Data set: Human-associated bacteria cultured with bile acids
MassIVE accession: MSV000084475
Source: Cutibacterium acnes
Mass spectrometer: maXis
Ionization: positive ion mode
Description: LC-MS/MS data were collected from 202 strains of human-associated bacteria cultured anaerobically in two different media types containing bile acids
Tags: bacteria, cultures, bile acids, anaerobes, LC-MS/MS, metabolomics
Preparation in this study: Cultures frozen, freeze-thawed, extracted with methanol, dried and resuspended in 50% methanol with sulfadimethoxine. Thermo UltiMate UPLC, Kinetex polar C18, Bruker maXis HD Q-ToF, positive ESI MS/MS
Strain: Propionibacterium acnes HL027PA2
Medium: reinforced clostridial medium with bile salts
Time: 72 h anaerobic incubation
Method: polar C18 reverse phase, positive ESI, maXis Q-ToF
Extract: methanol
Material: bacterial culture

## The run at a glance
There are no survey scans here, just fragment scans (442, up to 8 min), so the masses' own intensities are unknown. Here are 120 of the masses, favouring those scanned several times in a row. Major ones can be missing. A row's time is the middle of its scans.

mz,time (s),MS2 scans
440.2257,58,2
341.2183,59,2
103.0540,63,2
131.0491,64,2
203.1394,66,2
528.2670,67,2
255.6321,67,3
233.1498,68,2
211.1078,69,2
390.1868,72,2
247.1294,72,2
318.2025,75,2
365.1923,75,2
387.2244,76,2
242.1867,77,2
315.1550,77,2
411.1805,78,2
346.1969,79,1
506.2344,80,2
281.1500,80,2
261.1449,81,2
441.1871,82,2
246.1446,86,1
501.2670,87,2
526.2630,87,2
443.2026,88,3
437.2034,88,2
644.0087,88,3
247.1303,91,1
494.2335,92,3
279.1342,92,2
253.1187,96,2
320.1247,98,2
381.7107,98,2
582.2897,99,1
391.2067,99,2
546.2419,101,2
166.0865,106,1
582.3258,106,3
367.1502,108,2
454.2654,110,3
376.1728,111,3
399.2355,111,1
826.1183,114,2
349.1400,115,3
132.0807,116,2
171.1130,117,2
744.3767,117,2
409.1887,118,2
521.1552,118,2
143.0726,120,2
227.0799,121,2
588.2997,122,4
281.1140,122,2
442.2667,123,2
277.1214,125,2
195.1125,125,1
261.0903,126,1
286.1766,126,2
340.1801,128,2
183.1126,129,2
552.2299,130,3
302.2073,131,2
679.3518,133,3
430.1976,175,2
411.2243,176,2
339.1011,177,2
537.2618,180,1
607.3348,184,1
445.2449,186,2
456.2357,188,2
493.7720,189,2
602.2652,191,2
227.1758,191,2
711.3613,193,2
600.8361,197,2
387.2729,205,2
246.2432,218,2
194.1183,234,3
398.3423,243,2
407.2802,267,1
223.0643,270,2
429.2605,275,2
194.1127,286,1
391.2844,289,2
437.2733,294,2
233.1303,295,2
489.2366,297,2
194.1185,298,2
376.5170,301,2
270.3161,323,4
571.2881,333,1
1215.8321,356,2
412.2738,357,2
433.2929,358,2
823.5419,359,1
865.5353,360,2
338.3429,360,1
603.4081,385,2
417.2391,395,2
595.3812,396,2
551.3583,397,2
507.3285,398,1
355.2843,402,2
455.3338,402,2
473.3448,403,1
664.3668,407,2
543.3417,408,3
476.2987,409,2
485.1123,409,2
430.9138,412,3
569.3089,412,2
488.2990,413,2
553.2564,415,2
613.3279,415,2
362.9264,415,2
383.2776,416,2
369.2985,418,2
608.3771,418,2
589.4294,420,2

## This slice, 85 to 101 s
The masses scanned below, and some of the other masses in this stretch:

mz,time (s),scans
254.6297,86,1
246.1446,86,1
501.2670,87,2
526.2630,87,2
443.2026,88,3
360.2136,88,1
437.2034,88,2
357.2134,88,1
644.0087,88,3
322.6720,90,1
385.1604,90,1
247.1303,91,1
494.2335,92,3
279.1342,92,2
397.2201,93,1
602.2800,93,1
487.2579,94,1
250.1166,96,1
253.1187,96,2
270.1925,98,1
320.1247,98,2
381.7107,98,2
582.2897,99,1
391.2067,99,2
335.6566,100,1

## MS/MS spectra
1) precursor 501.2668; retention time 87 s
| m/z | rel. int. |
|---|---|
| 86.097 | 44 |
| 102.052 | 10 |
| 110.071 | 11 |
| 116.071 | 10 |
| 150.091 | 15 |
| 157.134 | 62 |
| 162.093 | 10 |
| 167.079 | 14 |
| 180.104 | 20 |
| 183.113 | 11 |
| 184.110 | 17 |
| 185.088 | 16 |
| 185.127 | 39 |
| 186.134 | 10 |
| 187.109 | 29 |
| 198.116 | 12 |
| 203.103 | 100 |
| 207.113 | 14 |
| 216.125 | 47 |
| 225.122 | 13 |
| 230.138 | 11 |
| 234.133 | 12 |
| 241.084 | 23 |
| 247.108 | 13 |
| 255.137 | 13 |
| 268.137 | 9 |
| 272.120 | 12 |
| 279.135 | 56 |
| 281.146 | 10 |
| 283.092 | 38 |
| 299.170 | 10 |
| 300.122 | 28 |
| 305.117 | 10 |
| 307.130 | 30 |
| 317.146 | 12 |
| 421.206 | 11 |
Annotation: Ion C21H37N6O8+, likely [M+H]+ of C21H36N6O8; structure open. Confidence 0.84.
Peak assignments:
86.097: C5H12N+
110.071: C5H8N3+
116.071: C5H10NO2+
150.091: C9H12NO+
157.134: C8H17N2O+
183.113: C9H15N2O2+
187.109: C8H15N2O3+
198.116: C13H14N2+•
203.103: C8H15N2O4+
207.113: C11H15N2O2+
216.125: C11H14N5+
230.138: C11H20NO4+
234.133: C10H20NO5+
247.108: C13H15N2O3+
255.137: C17H19O2+
272.120: C6H18N5O7+
279.135: C14H19N2O4+
281.146: C9H21N4O6+
283.092: C12H15N2O6+
307.130: C15H19N2O5+ (C6H18N4O3 lost)
317.146: C12H21N4O6+ (C9H16N2O2 lost)

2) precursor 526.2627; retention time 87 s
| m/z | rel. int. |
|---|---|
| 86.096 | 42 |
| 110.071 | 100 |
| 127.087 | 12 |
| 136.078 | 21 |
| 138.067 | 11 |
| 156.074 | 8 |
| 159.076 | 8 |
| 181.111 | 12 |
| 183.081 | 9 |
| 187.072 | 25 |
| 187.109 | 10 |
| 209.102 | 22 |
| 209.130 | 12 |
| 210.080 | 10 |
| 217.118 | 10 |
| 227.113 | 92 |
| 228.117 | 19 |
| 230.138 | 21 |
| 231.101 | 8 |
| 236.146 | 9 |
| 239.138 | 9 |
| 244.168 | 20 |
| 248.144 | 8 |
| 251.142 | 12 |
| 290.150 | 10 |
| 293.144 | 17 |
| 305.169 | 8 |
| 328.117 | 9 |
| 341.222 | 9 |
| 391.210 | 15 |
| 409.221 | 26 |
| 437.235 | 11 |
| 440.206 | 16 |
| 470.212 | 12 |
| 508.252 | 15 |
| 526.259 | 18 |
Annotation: [M+H]+ of C22H35N7O8; a weak lead is CC(C)CC(NC(=O)CNC(=O)C(N)CCC(=O)O)C(=O)NC(Cc1cnc[nH]1)C(=O)NC(C)C(=O)O or something close to it. Confidence 0.50. Likely class: Polypeptides.
Structure candidates for C22H35N7O8 [M+H]+, most likely first:
CC(C)CC(NC(=O)CNC(=O)C(N)CCC(=O)O)C(=O)NC(Cc1cnc[nH]1)C(=O)NC(C)C(=O)O (0.13)
none of these (0.87)
Peak assignments:
86.096: C5H12N+
110.071: C5H8N3+
127.087: C6H11N2O+
138.067: C6H8N3O+
159.076: C6H11N2O3+
183.081: C13H11O+
187.072: C8H7N6+
187.109: C8H15N2O3+
209.102: C8H17O6+
217.118: C9H17N2O4+
230.138: C11H20NO4+
231.101: C14H15O3+
239.138: C12H19N2O3+
248.144: C18H18N+
290.150: C15H20N3O3+
437.235: C16H33N6O8+ (C6H3N lost)
440.206: C21H26N7O4+
508.252: C22H34N7O7+ (H2O lost)
526.259: precursor

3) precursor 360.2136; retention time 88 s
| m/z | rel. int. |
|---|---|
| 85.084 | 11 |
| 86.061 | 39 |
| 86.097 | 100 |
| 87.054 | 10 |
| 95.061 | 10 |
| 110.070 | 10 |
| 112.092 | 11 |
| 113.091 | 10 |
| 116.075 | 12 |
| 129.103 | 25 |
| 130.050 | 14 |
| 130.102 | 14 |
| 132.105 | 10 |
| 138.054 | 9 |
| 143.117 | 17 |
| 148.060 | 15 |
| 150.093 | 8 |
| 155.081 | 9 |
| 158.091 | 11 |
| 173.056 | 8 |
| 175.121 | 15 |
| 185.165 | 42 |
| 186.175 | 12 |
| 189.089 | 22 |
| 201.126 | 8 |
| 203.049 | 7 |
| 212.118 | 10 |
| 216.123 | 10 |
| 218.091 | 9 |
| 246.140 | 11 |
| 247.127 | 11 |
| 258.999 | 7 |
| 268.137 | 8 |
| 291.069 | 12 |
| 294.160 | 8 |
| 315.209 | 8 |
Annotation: Ion formula probably C16H30N3O6+. Confidence 0.61.
Structure candidates for C16H29N3O6 [M+H]+, most likely first:
Leu-Val-Glu, CC(C)CC(N)C(=O)NC(C(=O)NC(CCC(=O)O)C(=O)O)C(C)C (0.19)
Ile-Val-Glu, CCC(C)C(N)C(=O)NC(C(=O)NC(CCC(=O)O)C(=O)O)C(C)C (0.09)
Ile-Asp-Ile, CCC(C)C(N)C(=O)NC(CC(=O)O)C(=O)NC(C(=O)O)C(C)CC (0.04)
Val-Ile-Glu, CCC(C)C(NC(=O)C(N)C(C)C)C(=O)NC(CCC(=O)O)C(=O)O (0.03)
none of these (0.65)
Peak assignments:
86.097: C5H12N+
95.061: C5H7N2+
130.050: C5H8NO3+
138.054: C7H8NO2+
143.117: C7H15N2O+
148.060: C5H10NO4+
155.081: C7H11N2O2+
173.056: C6H9N2O4+ (C10H21NO2 lost)
185.165: C10H21N2O+ (C6H9NO5 lost)
189.089: C10H11N3O+•
212.118: C13H14N3+
216.123: C10H18NO4+ (C6H12N2O2 lost)

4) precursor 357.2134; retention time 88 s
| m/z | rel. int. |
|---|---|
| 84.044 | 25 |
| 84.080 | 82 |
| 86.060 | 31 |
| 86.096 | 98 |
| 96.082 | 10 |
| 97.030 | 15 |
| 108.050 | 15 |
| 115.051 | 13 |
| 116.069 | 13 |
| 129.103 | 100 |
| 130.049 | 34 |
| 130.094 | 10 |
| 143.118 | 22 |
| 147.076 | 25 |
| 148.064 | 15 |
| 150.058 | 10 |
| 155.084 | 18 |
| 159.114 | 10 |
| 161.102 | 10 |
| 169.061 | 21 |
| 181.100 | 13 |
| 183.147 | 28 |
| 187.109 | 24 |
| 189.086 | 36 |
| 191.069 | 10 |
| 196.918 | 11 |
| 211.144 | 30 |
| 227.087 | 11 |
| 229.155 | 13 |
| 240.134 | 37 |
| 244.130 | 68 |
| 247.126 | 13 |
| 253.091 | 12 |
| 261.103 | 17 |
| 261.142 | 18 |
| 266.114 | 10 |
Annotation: Ion formula probably C16H29N4O5+. Confidence 0.59.
Structure candidates, most likely first:
Lys-Asp-Ile, CCC(C)C(NC(=O)C(CC(=O)O)NC(=O)C(N)CCCCN)C(=O)O as [M+H-H2O]+ (0.14)
Pro-Ile-Gln, CCC(C)C(NC(=O)C1CCCN1)C(=O)NC(CCC(N)=O)C(=O)O as [M+H]+ (0.03)
none of these (0.83)
Peak assignments:
84.044: C4H6NO+
86.060: C4H8NO+
86.096: C5H12N+
96.082: C6H10N+
115.051: C4H7N2O2+
129.103: C6H13N2O+
143.118: C7H15N2O+
147.076: C5H11N2O3+
148.064: C8H8N2O+•
161.102: C5H13N4O2+ (C11H16O3 lost)
169.061: C7H9N2O3+ (C9H20N2O2 lost)
181.100: C14H13+
187.109: C11H13N3+•
189.086: C7H13N2O4+ (C9H16N2O lost)
191.069: C11H11O3+
211.144: C11H19N2O2+ (C5H10N2O3 lost)
229.155: C11H21N2O3+ (C5H8N2O2 lost)
240.134: C11H18N3O3+ (C5H11NO2 lost)

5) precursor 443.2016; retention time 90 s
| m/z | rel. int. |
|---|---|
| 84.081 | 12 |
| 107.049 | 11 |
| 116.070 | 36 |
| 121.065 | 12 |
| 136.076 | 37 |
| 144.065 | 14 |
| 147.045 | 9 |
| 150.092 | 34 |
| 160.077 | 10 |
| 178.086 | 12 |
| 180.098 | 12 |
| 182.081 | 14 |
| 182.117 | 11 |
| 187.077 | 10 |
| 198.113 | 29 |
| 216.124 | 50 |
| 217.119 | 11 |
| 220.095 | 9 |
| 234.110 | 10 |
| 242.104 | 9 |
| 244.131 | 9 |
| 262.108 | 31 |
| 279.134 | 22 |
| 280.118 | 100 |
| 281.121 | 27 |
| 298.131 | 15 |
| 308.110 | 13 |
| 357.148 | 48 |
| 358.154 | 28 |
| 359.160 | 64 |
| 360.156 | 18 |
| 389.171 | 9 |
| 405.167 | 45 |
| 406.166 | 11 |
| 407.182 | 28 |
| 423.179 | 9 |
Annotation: Ion C20H31N2O9+, likely [M+H]+ of C20H30N2O9; structure open. Confidence 0.71.
Structure candidates for C20H30N2O9 [M+H]+, most likely first:
CC(C)C(NC(=O)C(Cc1ccc(O)cc1)NCC(=O)C(O)C(O)C(O)CO)C(=O)O (in silico) (0.06)
CC(C)C(NC(=O)C(Cc1ccc(O)cc1)NCC1(O)OC(CO)C(O)C1O)C(=O)O (in silico) (0.05)
none of these (0.89)
Peak assignments:
84.081: C5H10N+
107.049: C7H7O+
116.070: C5H10NO2+
121.065: C8H9O+
136.076: C8H10NO+
144.065: C6H10NO3+
150.092: C9H12NO+
178.086: C10H12NO2+
182.081: C9H12NO3+
182.117: C10H16NO2+
198.113: C10H16NO3+
216.124: C13H16N2O+•
217.119: C9H17N2O4+
262.108: C14H16NO4+ (C6H15NO5 lost)
279.134: C14H19N2O4+ (C6H12O5 lost)
280.118: C14H18NO5+ (C6H13NO4 lost)
298.131: C17H18N2O3+•
358.154: C19H22N2O5+•
359.160: C19H23N2O5+
389.171: C20H25N2O6+ (3 H2O lost)
407.182: C20H27N2O7+ (2 H2O lost)

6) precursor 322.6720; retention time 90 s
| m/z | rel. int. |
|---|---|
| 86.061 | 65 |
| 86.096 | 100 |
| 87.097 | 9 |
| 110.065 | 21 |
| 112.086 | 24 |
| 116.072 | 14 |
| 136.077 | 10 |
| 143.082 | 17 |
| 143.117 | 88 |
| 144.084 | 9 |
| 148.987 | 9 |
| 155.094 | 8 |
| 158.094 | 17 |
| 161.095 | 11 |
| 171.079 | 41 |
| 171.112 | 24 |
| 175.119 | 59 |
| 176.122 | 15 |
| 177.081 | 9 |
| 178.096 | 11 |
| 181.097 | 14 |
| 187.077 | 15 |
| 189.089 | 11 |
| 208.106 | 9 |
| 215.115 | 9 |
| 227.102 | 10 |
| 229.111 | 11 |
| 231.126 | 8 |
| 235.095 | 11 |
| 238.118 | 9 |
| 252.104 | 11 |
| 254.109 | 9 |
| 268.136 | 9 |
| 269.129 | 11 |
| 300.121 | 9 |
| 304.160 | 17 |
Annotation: By mass alone: 86.096 C5H12N+, 86.061 C4H8NO+. Commonly read as 86.096 (leucine or isoleucine immonium), though other structures fit.

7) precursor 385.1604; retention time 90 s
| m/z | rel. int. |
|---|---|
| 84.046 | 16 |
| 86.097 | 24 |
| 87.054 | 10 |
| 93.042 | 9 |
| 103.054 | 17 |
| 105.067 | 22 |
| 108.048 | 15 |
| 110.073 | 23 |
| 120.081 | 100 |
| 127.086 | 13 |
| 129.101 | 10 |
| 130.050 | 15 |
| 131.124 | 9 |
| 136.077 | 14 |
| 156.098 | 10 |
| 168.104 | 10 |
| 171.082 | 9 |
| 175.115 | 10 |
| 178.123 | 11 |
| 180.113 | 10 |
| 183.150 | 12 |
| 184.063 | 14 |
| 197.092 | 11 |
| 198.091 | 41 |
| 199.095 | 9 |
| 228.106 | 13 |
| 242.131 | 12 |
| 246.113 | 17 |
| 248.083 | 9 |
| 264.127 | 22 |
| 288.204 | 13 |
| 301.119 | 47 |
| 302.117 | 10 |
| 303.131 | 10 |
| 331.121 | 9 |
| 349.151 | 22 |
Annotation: Ion formula probably C17H25N2O8+. This scan alone may not settle the call. Confidence 0.76.
Peak assignments:
86.097: C5H12N+
103.054: C8H7+
120.081: C8H10N+
127.086: C6H11N2O+
130.050: C5H8NO3+
178.123: C11H16NO+
183.150: C10H19N2O+
184.063: C11H8N2O+•
197.092: C9H13N2O3+ (C8H12O5 lost)
198.091: C13H12NO+
242.131: C16H18O2+•
246.113: C14H16NO3+ (C3H9NO5 lost)
301.119: C16H17N2O4+
303.131: C13H21NO7+•

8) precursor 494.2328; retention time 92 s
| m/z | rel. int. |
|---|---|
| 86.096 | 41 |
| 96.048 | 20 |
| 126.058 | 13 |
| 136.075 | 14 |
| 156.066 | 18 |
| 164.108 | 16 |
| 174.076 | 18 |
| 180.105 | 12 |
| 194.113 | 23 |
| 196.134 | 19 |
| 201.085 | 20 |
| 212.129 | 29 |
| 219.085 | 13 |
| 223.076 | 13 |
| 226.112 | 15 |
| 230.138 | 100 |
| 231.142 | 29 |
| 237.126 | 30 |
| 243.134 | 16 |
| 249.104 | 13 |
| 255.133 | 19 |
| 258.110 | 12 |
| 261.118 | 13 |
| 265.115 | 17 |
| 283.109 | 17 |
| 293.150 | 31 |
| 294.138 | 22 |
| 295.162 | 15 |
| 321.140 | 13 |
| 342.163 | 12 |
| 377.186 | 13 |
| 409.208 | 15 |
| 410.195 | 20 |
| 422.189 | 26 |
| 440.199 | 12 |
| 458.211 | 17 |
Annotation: Ion formula probably C20H36N3O11+. This scan alone may not settle the call. Confidence 0.71.
Peak assignments:
86.096: C5H12N+
136.075: C8H10NO+
156.066: C7H10NO3+
164.108: C10H14NO+
174.076: C7H12NO4+
194.113: C6H16N3O4+
196.134: C11H18NO2+
223.076: C15H11O2+
230.138: C11H20NO4+
237.126: C15H15N3+•
243.134: C11H19N2O4+
255.133: C12H19N2O4+
258.110: C12H18O6+•
409.208: C18H33O10+ (C2H3N3O lost)
422.189: C17H30N2O10+•
458.211: C20H32N3O9+ (2 H2O lost)

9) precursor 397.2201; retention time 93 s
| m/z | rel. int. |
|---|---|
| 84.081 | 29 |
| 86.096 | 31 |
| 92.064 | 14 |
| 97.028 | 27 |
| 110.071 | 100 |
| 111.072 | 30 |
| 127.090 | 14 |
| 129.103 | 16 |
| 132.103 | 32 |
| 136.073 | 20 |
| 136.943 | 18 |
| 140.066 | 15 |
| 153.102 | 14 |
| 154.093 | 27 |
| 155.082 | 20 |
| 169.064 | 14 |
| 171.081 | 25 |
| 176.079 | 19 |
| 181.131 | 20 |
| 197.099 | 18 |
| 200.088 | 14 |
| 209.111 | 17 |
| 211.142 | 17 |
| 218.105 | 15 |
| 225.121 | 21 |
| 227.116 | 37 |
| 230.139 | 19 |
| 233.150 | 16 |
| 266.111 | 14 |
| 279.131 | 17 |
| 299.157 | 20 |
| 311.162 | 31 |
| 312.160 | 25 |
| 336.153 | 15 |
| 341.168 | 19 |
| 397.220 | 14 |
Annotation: Ion formula probably C17H29N6O5+. This scan alone may not settle the call. Confidence 0.70.
Peak assignments:
84.081: C5H10N+
86.096: C5H12N+
97.028: C5H5O2+
110.071: C5H8N3+
129.103: C6H13N2O+
132.103: C6H14NO2+
153.102: C8H13N2O+
155.082: C7H11N2O2+
169.064: C10H7N3+•
171.081: C12H11O+
181.131: C8H15N5+•
211.142: C9H17N5O+•
218.105: C12H14N2O2+•
225.121: C9H15N5O2+•
227.116: C11H17NO4+•
266.111: C10H14N6O3+•
279.131: C12H17N5O3+•
311.162: C16H19N6O+
336.153: C14H20N6O4+•
341.168: C14H23N5O5+•
397.220: precursor

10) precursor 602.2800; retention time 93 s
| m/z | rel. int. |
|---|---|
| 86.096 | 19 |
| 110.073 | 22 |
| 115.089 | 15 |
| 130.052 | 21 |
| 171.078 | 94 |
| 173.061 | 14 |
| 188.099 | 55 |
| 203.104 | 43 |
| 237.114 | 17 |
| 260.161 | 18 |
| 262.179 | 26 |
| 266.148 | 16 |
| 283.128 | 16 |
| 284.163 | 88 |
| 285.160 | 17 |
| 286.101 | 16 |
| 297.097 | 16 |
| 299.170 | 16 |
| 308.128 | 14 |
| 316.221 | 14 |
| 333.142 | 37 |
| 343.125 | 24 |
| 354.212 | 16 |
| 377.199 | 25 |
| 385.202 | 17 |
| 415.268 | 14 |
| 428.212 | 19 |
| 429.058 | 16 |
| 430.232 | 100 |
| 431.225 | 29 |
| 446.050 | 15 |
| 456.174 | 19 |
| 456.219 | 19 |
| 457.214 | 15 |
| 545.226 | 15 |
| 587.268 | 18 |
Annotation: Ion C24H40N7O11+, likely [M+H]+ of C24H39N7O11; structure open. This scan alone may not settle the call. Confidence 0.85.
Peak assignments:
86.096: C5H12N+
130.052: C8H6N2+•
237.114: C14H13N4+
262.179: C16H24NO2+
285.160: C17H21N2O2+
308.128: C19H18NO3+
457.214: C16H33N4O11+ (C8H7N3 lost)

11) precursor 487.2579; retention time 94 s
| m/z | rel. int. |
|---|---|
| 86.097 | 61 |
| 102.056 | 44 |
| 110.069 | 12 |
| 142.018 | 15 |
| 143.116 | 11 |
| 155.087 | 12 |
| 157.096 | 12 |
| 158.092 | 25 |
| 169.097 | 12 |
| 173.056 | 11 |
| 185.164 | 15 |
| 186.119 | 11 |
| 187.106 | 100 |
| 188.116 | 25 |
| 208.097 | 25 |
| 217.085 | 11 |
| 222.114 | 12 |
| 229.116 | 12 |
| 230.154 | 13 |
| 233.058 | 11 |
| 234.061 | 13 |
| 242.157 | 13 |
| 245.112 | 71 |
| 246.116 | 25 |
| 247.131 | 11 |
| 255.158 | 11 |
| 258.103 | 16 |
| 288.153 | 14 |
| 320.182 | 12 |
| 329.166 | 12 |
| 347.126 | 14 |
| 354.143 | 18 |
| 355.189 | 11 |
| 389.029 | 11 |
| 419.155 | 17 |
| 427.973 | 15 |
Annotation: By mass alone: 158.092 C6H12N3O2+, 86.097 C5H12N+. Commonly read as 86.097 (leucine or isoleucine immonium), though other structures fit.

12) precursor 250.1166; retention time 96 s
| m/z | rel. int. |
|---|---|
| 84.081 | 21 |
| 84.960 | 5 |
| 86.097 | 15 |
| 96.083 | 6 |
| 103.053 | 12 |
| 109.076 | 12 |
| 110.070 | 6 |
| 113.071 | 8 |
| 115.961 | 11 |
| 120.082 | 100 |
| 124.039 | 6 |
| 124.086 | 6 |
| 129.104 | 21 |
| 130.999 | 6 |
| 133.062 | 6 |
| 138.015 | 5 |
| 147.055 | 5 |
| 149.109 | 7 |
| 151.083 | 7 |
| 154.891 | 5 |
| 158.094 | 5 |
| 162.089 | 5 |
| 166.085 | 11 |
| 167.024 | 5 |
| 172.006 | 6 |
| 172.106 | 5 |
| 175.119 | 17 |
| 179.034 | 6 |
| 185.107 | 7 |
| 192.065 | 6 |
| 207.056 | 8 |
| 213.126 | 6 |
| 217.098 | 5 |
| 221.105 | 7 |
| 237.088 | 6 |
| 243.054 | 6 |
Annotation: Ion formula probably C10H17N3NaO3+. This ion alone may not settle the call.

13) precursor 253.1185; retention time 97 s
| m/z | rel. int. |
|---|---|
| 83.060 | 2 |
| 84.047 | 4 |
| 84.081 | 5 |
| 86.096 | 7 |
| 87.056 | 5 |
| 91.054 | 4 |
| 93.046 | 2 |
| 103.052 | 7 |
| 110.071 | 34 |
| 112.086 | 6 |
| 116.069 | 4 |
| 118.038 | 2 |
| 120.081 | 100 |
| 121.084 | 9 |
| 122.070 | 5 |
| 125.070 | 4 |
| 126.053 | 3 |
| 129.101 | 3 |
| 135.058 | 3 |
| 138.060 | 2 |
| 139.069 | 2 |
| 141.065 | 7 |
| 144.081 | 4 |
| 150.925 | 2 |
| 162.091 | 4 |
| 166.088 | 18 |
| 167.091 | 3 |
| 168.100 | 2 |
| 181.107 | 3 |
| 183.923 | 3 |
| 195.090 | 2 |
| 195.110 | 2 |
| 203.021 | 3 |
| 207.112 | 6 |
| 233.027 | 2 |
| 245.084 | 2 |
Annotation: [M+H]+ of C12H16N2O4; a weak lead is Ser-phe, NC(CO)C(=O)NC(Cc1ccccc1)C(=O)O or something close to it. Confidence 0.63.
Peak assignments:
84.081: C5H10N+ (C7H7NO4 lost)
86.096: C5H12N+ (C7H5NO4 lost)
120.081: C8H10N+ (C4H7NO4 lost)
144.081: C10H10N+ (C2H7NO4 lost)
207.112: C11H15N2O2+ (CH2O2 lost)

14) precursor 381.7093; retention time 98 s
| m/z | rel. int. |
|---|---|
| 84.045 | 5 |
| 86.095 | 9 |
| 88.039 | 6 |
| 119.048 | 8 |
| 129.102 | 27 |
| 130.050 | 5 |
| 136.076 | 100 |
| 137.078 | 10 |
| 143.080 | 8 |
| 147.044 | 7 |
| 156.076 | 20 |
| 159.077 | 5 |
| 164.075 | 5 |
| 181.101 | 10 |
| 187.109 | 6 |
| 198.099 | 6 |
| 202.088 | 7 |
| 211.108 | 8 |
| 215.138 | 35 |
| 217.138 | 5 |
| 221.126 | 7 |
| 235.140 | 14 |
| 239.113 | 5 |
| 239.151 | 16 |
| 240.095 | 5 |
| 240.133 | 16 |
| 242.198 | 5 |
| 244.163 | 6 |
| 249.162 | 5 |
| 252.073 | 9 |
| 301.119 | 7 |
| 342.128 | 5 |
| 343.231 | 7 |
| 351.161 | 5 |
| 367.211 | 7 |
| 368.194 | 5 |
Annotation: By mass alone: 130.050 C5H8NO3+, 88.039 C3H6NO2+.

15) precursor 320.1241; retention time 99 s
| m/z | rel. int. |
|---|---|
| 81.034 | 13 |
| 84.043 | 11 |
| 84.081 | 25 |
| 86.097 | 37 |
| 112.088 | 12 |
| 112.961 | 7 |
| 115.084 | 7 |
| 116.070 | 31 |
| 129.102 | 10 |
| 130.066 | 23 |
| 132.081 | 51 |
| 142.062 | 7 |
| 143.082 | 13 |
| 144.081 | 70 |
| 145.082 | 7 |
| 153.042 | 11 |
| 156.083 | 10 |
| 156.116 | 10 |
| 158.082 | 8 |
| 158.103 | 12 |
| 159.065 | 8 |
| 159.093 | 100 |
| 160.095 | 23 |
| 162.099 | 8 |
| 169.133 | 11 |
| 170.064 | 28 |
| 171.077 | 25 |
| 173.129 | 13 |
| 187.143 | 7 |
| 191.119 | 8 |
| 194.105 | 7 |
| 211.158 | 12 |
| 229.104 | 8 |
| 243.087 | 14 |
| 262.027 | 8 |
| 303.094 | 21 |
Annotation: The ion is C15H18N3O5+. Confidence 1.00.
Peak assignments:
81.034: C5H5O+
84.081: C5H10N+
86.097: C5H12N+
116.070: C5H10NO2+
129.102: C6H13N2O+ (C9H5NO4 lost)
132.081: C9H10N+ (C6H8N2O5 lost)
143.082: C6H11N2O2+ (C9H7NO3 lost)
144.081: C10H10N+ (C5H8N2O5 lost)
153.042: C7H7NO3+•
158.082: C7H12NO3+ (C8H6N2O2 lost)
159.065: C7H11O4+ (C8H7N3O lost)
171.077: C7H11N2O3+ (C8H7NO2 lost)

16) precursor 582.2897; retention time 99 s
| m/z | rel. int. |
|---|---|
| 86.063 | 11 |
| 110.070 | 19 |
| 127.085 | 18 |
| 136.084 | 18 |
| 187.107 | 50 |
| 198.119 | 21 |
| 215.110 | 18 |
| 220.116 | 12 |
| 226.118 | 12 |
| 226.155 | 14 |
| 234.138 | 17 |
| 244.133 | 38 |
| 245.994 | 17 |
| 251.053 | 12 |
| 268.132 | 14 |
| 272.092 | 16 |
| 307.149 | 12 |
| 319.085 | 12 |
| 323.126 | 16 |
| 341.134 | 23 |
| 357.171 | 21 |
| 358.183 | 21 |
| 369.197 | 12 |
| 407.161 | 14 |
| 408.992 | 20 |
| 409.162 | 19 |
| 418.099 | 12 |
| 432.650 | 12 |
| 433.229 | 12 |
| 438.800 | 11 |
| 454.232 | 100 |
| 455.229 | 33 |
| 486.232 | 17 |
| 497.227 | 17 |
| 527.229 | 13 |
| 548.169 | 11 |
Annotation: Ion formula probably C25H40N7O9+. This scan alone may not settle the call. Confidence 0.60.
Peak assignments:
187.107: C8H15N2O3+
226.118: C10H16N3O3+
226.155: C11H20N3O2+
244.133: C15H18NO2+
251.053: C8H7N6O4+
268.132: C17H18NO2+
341.134: C15H21N2O7+
409.162: C19H25N2O8+ (C6H15N5O lost)
433.229: C18H33N4O8+ (C7H7N3O lost)
454.232: C20H32N5O7+ (C5H8N2O2 lost)

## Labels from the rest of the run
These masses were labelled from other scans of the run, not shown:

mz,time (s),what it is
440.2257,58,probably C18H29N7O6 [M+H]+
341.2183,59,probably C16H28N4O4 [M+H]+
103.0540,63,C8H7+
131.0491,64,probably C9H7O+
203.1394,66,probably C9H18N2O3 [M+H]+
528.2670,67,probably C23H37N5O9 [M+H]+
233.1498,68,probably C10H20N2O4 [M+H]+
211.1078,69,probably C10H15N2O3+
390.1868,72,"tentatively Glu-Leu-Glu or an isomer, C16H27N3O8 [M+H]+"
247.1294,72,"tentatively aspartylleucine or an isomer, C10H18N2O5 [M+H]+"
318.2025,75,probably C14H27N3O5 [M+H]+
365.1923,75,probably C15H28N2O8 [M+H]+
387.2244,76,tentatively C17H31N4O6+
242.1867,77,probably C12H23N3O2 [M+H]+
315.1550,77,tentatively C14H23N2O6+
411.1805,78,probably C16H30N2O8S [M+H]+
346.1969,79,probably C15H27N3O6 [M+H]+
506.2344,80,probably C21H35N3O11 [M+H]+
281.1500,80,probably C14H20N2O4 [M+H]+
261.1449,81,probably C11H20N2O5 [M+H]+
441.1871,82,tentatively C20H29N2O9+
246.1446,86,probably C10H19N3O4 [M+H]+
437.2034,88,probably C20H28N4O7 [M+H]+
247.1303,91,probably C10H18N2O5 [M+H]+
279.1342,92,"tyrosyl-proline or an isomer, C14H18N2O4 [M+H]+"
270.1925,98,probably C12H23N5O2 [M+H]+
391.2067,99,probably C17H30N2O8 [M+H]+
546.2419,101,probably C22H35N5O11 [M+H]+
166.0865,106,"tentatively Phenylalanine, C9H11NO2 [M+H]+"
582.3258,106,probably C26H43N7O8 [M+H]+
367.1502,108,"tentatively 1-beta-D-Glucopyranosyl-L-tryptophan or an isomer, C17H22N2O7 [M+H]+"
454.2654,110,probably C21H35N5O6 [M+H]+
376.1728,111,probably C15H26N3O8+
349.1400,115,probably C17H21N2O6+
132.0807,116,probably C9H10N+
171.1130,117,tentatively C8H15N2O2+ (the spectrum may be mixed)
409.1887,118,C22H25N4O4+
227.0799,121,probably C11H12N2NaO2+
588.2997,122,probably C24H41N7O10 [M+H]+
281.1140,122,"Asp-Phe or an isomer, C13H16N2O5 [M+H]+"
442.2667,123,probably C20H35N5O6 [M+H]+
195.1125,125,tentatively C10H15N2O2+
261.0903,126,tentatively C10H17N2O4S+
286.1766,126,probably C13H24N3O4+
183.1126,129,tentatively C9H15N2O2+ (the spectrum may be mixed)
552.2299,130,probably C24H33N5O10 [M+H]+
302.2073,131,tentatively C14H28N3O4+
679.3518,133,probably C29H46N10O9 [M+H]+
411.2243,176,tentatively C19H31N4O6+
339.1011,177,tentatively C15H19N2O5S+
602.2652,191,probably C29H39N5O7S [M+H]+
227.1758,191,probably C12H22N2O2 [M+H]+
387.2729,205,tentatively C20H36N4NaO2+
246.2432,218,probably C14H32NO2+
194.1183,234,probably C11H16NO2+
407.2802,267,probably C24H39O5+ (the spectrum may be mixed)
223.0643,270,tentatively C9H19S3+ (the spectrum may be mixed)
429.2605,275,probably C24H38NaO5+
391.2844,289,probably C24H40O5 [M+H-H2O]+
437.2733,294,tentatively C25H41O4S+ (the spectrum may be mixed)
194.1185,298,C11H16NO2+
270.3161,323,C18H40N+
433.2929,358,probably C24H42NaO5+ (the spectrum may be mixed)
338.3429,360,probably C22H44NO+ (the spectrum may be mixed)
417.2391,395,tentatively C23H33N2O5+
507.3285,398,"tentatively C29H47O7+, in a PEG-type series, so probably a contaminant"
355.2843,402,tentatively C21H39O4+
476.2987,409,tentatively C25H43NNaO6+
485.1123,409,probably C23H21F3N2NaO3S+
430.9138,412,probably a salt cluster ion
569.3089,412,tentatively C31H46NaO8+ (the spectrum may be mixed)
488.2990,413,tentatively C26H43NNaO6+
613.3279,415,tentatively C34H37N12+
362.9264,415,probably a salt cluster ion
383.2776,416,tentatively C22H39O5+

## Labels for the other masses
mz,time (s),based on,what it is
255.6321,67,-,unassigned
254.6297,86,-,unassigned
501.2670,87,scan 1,probably C21H36N6O8 [M+H]+
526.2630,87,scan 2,"tentatively CC(C)CC(NC(=O)CNC(=O)C(N)CCC(=O)O)C(=O)NC(Cc1cnc[nH]1)C(=O)NC(C)C(=O)O or an isomer, C22H35N7O8 [M+H]+"
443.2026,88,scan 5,probably C20H30N2O9 [M+H]+
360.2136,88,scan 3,tentatively C16H30N3O6+
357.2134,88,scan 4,tentatively C16H29N4O5+
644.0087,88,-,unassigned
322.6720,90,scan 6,unassigned
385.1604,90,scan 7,tentatively C17H25N2O8+
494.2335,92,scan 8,tentatively C20H36N3O11+
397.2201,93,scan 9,tentatively C17H29N6O5+
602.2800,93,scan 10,probably C24H39N7O11 [M+H]+
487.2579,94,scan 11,unassigned
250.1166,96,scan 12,tentatively C10H17N3NaO3+
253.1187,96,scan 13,"tentatively Ser-phe or an isomer, C12H16N2O4 [M+H]+"
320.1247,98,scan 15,C15H18N3O5+
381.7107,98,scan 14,unassigned
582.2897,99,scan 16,tentatively C25H40N7O9+
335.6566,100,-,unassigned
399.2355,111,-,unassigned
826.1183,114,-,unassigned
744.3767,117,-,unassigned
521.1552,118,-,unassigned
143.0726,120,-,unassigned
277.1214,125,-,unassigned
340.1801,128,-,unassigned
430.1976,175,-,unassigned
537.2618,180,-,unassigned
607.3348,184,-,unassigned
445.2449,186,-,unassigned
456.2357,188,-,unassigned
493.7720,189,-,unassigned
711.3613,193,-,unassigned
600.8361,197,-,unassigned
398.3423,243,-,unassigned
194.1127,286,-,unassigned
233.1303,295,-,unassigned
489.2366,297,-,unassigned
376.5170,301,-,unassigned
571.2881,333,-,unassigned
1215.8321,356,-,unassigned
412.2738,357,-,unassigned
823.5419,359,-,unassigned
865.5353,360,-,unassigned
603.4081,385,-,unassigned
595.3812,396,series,"likely an ethoxylated polymer, one of a series with steps of C2H4O"
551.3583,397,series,"likely an ethoxylated polymer, one of a series with steps of C2H4O"
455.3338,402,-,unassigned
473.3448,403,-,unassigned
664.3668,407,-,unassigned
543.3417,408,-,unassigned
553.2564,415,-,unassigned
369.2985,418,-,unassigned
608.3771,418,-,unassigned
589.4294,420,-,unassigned